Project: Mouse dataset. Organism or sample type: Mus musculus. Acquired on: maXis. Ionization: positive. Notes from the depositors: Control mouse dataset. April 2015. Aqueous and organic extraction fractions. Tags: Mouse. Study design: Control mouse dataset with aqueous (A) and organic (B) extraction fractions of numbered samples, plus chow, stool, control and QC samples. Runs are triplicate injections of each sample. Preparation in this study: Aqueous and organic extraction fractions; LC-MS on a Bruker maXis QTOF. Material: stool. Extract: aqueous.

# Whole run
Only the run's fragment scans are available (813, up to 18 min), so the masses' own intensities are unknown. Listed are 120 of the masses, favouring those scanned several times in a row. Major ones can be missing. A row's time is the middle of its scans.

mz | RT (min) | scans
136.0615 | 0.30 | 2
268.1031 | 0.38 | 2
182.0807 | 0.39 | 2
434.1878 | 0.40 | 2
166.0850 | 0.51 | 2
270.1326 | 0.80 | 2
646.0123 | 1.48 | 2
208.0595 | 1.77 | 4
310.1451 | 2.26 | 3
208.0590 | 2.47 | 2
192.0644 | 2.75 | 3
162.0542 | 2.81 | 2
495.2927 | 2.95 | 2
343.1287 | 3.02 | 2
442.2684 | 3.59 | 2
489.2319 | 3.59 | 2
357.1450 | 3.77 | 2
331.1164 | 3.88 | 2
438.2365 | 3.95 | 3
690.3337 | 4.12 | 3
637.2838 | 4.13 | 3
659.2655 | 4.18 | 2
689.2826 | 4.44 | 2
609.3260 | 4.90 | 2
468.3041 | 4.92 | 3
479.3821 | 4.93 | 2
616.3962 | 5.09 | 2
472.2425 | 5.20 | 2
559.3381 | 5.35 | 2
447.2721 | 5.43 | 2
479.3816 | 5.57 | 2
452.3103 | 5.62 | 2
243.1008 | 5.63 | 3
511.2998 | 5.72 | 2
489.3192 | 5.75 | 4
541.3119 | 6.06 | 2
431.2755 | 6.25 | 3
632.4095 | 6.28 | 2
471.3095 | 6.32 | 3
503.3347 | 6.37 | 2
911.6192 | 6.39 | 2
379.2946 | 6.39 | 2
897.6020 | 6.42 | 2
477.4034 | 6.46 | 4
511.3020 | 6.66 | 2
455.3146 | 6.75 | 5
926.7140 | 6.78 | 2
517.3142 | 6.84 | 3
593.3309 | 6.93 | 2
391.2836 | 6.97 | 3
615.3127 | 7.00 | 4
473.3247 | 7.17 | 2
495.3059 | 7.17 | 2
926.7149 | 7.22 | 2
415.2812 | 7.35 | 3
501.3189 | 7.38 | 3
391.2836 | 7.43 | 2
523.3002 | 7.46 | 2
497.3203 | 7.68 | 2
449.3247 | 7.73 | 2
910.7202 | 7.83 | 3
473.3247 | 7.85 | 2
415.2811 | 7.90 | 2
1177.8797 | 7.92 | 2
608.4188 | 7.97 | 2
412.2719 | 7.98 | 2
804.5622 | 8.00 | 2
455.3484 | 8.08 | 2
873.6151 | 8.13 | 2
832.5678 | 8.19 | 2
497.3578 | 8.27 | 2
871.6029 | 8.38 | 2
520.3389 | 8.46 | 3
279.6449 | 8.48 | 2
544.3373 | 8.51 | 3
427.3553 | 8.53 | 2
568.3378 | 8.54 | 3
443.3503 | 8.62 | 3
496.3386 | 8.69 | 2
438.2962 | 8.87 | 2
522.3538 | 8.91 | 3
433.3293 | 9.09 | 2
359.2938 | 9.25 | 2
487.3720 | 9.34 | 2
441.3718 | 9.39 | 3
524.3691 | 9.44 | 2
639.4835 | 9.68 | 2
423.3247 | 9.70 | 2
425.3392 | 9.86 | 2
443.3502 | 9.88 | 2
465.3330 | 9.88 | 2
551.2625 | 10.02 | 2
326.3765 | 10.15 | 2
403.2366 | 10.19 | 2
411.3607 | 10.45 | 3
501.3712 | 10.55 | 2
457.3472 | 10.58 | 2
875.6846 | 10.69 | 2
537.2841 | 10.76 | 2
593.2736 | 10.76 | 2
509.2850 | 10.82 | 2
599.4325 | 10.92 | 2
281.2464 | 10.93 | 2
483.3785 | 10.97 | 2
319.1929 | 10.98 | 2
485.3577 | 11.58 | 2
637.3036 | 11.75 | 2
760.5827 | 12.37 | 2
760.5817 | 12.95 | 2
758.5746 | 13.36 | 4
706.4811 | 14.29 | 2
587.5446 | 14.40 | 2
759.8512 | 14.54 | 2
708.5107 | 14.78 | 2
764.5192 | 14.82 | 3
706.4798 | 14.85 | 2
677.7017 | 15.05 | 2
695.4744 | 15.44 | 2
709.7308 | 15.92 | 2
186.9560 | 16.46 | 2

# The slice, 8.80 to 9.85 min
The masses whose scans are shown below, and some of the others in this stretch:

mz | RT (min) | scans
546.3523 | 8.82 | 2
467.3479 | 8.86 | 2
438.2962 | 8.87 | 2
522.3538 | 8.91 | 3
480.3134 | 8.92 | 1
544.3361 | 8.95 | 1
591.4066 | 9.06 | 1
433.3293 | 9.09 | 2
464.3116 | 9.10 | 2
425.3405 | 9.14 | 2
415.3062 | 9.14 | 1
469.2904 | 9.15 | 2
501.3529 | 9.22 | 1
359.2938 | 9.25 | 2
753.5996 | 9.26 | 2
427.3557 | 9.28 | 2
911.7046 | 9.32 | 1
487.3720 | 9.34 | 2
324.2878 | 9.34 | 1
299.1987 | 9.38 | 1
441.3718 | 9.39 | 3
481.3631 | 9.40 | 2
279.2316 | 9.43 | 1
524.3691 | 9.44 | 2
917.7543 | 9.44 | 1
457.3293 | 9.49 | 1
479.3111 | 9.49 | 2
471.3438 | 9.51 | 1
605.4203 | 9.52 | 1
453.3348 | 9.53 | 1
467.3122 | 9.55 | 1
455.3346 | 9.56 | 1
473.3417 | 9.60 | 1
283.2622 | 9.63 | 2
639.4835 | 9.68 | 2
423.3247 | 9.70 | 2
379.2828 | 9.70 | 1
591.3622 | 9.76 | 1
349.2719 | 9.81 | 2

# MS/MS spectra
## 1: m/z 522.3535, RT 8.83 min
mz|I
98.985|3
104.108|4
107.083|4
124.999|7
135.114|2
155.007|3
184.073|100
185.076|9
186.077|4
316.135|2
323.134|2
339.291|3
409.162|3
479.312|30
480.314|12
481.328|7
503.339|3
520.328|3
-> Assigned product ions: 479.312 C24H48O7P+, 184.073 C5H15NO4P+. Lipid: LPC 18:1 (C26H52NO7P, [M+H]+).

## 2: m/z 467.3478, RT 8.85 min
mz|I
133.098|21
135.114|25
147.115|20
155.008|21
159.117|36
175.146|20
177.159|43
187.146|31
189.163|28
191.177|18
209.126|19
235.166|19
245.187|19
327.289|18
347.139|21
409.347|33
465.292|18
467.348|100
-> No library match. Formula: undetermined. By mass alone: 159.117 C12H15+.

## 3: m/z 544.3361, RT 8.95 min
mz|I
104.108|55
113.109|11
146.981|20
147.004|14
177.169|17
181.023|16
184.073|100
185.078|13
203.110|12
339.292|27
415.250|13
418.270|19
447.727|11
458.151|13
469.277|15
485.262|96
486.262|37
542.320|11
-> Comes out with scan 1, and together they fit one molecule, C26H52NO7P, as [M+H]+ there and [M+Na]+ here. So this ion is probably C26H52NNaO7P+.

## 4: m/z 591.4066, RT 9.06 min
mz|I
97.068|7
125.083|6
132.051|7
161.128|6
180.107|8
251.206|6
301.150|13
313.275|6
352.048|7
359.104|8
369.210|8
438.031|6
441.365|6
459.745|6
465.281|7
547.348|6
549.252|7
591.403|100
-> Best ion formula, uncertain: C29H60NaO10+. This ion alone may not settle the call.

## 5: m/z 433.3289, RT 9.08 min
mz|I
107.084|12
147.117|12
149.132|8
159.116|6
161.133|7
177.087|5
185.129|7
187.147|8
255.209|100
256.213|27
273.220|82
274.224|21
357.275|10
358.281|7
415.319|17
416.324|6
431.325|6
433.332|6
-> Assigned product ions: 415.319 C27H43O3+, 273.220 C19H29O+, 255.209 C19H27+, 187.147 C14H19+, 149.132 C11H17+, 147.117 C11H15+. Likely formula C27H44O4 ([M+H]+, ion C27H45O4+). (p = 0.95)

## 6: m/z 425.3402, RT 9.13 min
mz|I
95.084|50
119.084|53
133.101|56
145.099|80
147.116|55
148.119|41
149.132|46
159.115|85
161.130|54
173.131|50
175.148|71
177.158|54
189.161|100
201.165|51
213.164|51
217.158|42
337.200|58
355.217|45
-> Fragment formulas: 213.164 C16H21+, 175.148 C13H19+, 173.131 C13H17+, 149.132 C11H17+, 147.116 C11H15+, 133.101 C10H13+. Best ion formula, uncertain: C29H45O2+.

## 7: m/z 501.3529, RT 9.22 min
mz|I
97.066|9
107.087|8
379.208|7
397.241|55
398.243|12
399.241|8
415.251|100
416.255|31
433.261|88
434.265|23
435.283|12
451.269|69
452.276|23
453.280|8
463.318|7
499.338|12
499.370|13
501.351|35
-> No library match. Formula: undetermined.

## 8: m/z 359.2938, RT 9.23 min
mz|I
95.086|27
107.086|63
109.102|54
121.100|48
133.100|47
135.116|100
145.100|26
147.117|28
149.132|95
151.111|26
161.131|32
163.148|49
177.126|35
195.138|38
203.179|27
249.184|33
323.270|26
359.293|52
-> Peaks explained: 149.132 C11H17+, 135.116 C10H15+, 107.086 C8H11+. Ion formula C24H39O2+; adduct and structure open. (p = 1.00) Likely class: Steroids and steroid derivatives.

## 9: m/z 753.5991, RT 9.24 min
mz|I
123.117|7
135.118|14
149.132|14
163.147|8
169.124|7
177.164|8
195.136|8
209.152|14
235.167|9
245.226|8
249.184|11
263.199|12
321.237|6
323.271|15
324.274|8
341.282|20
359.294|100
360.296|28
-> Assigned product ions: 359.294 C24H39O2+, 341.282 C24H37O+, 323.271 C24H35+. Ion formula C48H81O6+; adduct and structure open. (p = 1.00)

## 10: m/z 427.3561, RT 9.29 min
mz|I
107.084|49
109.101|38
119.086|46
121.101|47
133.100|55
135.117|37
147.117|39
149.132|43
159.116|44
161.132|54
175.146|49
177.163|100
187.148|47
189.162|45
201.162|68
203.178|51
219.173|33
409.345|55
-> Peaks explained: 409.345 C29H45O+, 203.178 C15H23+, 201.162 C15H21+, 177.163 C13H21+, 161.132 C12H17+, 133.100 C10H13+. Likely formula C29H46O2 ([M+H]+, ion C29H47O2+). (p = 0.71)

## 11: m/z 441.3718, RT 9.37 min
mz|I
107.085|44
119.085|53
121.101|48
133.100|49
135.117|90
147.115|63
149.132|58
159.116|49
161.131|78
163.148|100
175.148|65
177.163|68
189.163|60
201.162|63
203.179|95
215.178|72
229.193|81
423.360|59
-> Putatively Soyaspongenol C (C30H48O2, [M+H]+): CC1(C)C=CC2(C)CCC3(C)C(=CCC4C5(C)CCC(O)C(C)(CO)C5CCC43C)C2C1

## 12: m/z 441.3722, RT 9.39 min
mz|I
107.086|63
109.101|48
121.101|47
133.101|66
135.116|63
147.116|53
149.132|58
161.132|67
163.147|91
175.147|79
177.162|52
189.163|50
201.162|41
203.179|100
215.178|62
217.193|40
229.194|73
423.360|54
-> Assigned product ions: 203.179 C15H23+, 163.147 C12H19+. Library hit: Soyaspongenol C; C30H48O2; [M+H]+; CC1(C)C=CC2(C)CCC3(C)C(=CCC4C5(C)CCC(O)C(C)(CO)C5CCC43C)C2C1. Belongs to Lipids and lipid-like molecules > Prenol lipids.

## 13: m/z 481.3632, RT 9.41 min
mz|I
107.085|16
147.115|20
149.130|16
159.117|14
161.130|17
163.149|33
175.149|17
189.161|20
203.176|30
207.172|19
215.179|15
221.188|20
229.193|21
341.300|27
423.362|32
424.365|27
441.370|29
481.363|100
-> Fragments: 423.362 C30H47O+, 229.193 C17H25+, 221.188 C13H26NaO+, 207.172 C14H23O+. Likely formula C30H50O3 ([M+Na]+, ion C30H50NaO3+). (p = 0.78)

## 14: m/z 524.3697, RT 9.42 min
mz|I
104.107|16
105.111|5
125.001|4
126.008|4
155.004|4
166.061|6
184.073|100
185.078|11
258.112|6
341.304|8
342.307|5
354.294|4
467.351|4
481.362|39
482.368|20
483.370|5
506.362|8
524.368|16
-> Assigned product ions: 481.362 C25H54O6P+, 184.073 C5H15NO4P+. Level 3: LPC 18:0 | C26H54NO7P | [M+H]+.

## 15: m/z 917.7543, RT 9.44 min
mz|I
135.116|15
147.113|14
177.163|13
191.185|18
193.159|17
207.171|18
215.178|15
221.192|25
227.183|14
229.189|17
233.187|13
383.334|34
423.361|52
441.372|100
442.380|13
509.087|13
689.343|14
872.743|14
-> Comes out with scan 13, and the two masses fit one molecule, C30H50O3, as [M+Na]+ there and [2M+H]+ here. That would make the ion C60H101O6+.

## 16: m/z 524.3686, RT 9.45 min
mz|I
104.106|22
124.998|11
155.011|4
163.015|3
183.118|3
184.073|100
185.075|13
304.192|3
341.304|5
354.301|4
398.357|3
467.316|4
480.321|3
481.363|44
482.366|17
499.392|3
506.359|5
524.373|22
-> Fragments: 481.363 C25H54O6P+, 184.073 C5H15NO4P+. Fragments are those of a lysophosphatidylcholine. Mass fits LPC 18:0, C26H54NO7P, as [M+H]+. The spectrum gives chain length, not branching or attachment site.

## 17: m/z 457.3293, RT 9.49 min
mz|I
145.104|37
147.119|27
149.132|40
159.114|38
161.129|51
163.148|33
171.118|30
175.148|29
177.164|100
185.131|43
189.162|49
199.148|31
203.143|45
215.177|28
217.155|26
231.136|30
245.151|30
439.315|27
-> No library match. Formula: undetermined. By mass alone: 163.148 C12H19+, 149.132 C11H17+.

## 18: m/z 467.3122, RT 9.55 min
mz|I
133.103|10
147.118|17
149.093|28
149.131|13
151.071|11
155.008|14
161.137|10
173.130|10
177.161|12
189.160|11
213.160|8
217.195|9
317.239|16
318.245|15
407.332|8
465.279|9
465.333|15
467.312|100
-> Assigned ions: 217.195 C16H25+, 149.131 C11H17+, 149.093 C8H14NaO+. Best ion formula, uncertain: C28H44NaO4+.

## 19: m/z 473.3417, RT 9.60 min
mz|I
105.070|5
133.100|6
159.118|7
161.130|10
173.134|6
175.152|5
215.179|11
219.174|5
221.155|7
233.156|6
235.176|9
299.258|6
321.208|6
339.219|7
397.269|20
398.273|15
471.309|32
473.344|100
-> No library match. Formula: undetermined. By mass alone: 133.100 C10H13+, 105.070 C8H9+.

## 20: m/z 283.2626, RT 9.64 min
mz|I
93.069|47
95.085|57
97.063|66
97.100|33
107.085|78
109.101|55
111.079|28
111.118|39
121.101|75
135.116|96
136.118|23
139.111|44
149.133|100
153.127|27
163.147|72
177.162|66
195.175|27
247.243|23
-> Best ion formula, uncertain: C18H35O2+. A better scan would help confirm this. (p = 0.76).
Ranked candidates for C18H34O2 [M+H]+: 11E-Hexadecenyl acetate, CCCCC=CCCCCCCCCCCOC(C)=O (0.11) | 9E-hexadecenyl acetate, CCCCCCC=CCCCCCCCCOC(C)=O (0.07) | CC(CCCC(C)(C)O)C1CCC2C(O)CCCC12C (0.04) | something else (0.78)

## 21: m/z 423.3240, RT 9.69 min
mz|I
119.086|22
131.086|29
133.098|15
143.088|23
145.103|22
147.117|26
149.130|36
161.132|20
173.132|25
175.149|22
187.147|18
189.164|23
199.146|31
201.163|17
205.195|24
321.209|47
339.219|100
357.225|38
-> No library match. Formula: undetermined. By mass alone: 173.132 C13H17+, 161.132 C12H17+, 131.086 C10H11+, 119.086 C9H11+.

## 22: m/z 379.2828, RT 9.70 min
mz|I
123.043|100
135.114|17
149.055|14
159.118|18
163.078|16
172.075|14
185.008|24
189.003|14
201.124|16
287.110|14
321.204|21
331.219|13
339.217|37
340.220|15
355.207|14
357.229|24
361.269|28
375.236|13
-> Assigned ions: 321.204 C19H29O4+, 123.043 C7H7O2+. Ion formula C23H39O4+; adduct and structure open. Much of the strong signal is not assigned to this ion.

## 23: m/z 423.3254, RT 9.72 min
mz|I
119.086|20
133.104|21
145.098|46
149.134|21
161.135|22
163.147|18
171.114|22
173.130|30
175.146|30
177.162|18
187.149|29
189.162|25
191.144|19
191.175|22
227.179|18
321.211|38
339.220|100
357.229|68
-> Peaks explained: 227.179 C17H23+, 189.162 C14H21+, 177.162 C13H21+, 163.147 C12H19+. Best ion formula, uncertain: C29H43O2+. Much of the strong signal is not assigned to this ion.

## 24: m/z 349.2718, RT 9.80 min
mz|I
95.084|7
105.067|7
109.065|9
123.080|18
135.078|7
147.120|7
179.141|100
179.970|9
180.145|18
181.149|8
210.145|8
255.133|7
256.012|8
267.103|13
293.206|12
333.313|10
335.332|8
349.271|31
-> Assigned ions: 179.141 C12H19O+, 123.080 C8H11O+, 95.084 C7H11+. Best ion formula, uncertain: C22H37O3+. (p = 0.84).
Ranked candidates for C22H36O3 [M+H]+: CCCC=Cc1oc(CCCCCCCCCCC(=O)O)c(C)c1C (0.13) | 12,15-Epoxy-13,14-dimethyleicosa-10,12,14-trienoic acid, CCCCCc1oc(C=CCCCCCCCCC(=O)O)c(C)c1C (0.09) | C=C(C)CC=CC1OC(C)(CC(=C)C(C)CC=CC(O)CO)CC1C (in silico) (0.04) | something else (0.74)

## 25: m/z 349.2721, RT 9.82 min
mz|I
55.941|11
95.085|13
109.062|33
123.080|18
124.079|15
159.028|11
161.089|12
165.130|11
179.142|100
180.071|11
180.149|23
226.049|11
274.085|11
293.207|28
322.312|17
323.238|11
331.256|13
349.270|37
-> Peaks explained: 179.142 C12H19O+, 123.080 C8H11O+. Ion formula C22H37O3+; adduct and structure open. Much of the strong signal is not assigned to this ion.

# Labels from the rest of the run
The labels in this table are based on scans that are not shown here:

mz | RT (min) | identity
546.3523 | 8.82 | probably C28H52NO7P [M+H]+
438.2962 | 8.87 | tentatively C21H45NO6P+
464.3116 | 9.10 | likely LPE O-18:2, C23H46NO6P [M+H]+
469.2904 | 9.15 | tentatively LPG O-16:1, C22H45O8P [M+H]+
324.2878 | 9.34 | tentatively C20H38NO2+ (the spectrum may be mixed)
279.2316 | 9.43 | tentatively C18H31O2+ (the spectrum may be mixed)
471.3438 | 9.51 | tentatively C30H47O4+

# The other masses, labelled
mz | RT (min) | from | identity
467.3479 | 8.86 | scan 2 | unassigned
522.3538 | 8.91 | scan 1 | LPC 18:1, C26H52NO7P [M+H]+
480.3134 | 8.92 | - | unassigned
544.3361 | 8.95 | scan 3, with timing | probably [M+Na]+ of the molecule that gives 522.3538 (LPC 18:1)
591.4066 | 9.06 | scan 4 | tentatively C29H60NaO10+
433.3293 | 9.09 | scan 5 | probably C27H44O4 [M+H]+
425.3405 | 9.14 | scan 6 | tentatively C29H45O2+
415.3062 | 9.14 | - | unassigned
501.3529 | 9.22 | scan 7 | unassigned
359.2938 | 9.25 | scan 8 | C24H39O2+
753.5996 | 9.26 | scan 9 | C48H81O6+
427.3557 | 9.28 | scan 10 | probably C29H46O2 [M+H]+
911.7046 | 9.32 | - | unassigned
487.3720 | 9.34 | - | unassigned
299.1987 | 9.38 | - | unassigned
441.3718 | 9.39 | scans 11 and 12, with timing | putatively Soyaspongenol C, C30H48O2 [M+H]+, though it may just be [M+H-H2O]+ of the molecule that gives 481.3631 (C30H50O3)
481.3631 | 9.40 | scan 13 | probably C30H50O3 [M+Na]+
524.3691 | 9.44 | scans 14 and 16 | LPC 18:0, C26H54NO7P [M+H]+
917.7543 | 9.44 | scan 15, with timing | probably [2M+H]+ of the molecule that gives 481.3631 (C30H50O3)
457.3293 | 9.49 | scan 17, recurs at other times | unassigned (perhaps background, or a peak's tail)
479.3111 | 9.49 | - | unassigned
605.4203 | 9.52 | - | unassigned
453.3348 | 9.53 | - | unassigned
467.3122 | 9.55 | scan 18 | tentatively C28H44NaO4+
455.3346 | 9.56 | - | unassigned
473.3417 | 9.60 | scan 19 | unassigned
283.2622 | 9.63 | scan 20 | tentatively C18H35O2+
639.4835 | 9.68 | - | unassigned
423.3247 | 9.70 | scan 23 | tentatively C29H43O2+ (the spectrum may be mixed)
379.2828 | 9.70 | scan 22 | probably C23H39O4+ (the spectrum may be mixed)
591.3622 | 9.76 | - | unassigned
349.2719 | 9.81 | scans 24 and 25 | tentatively C22H37O3+

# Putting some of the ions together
- At 8.91 min, 2 masses probably come from one molecule, LPC 18:1 (C26H52NO7P): 522.3538 [M+H]+ and 544.3361 [M+Na]+.
- At 9.40 min, 2 masses probably come from one molecule, C30H50O3: 481.3631 [M+Na]+ and 917.7543 [2M+H]+.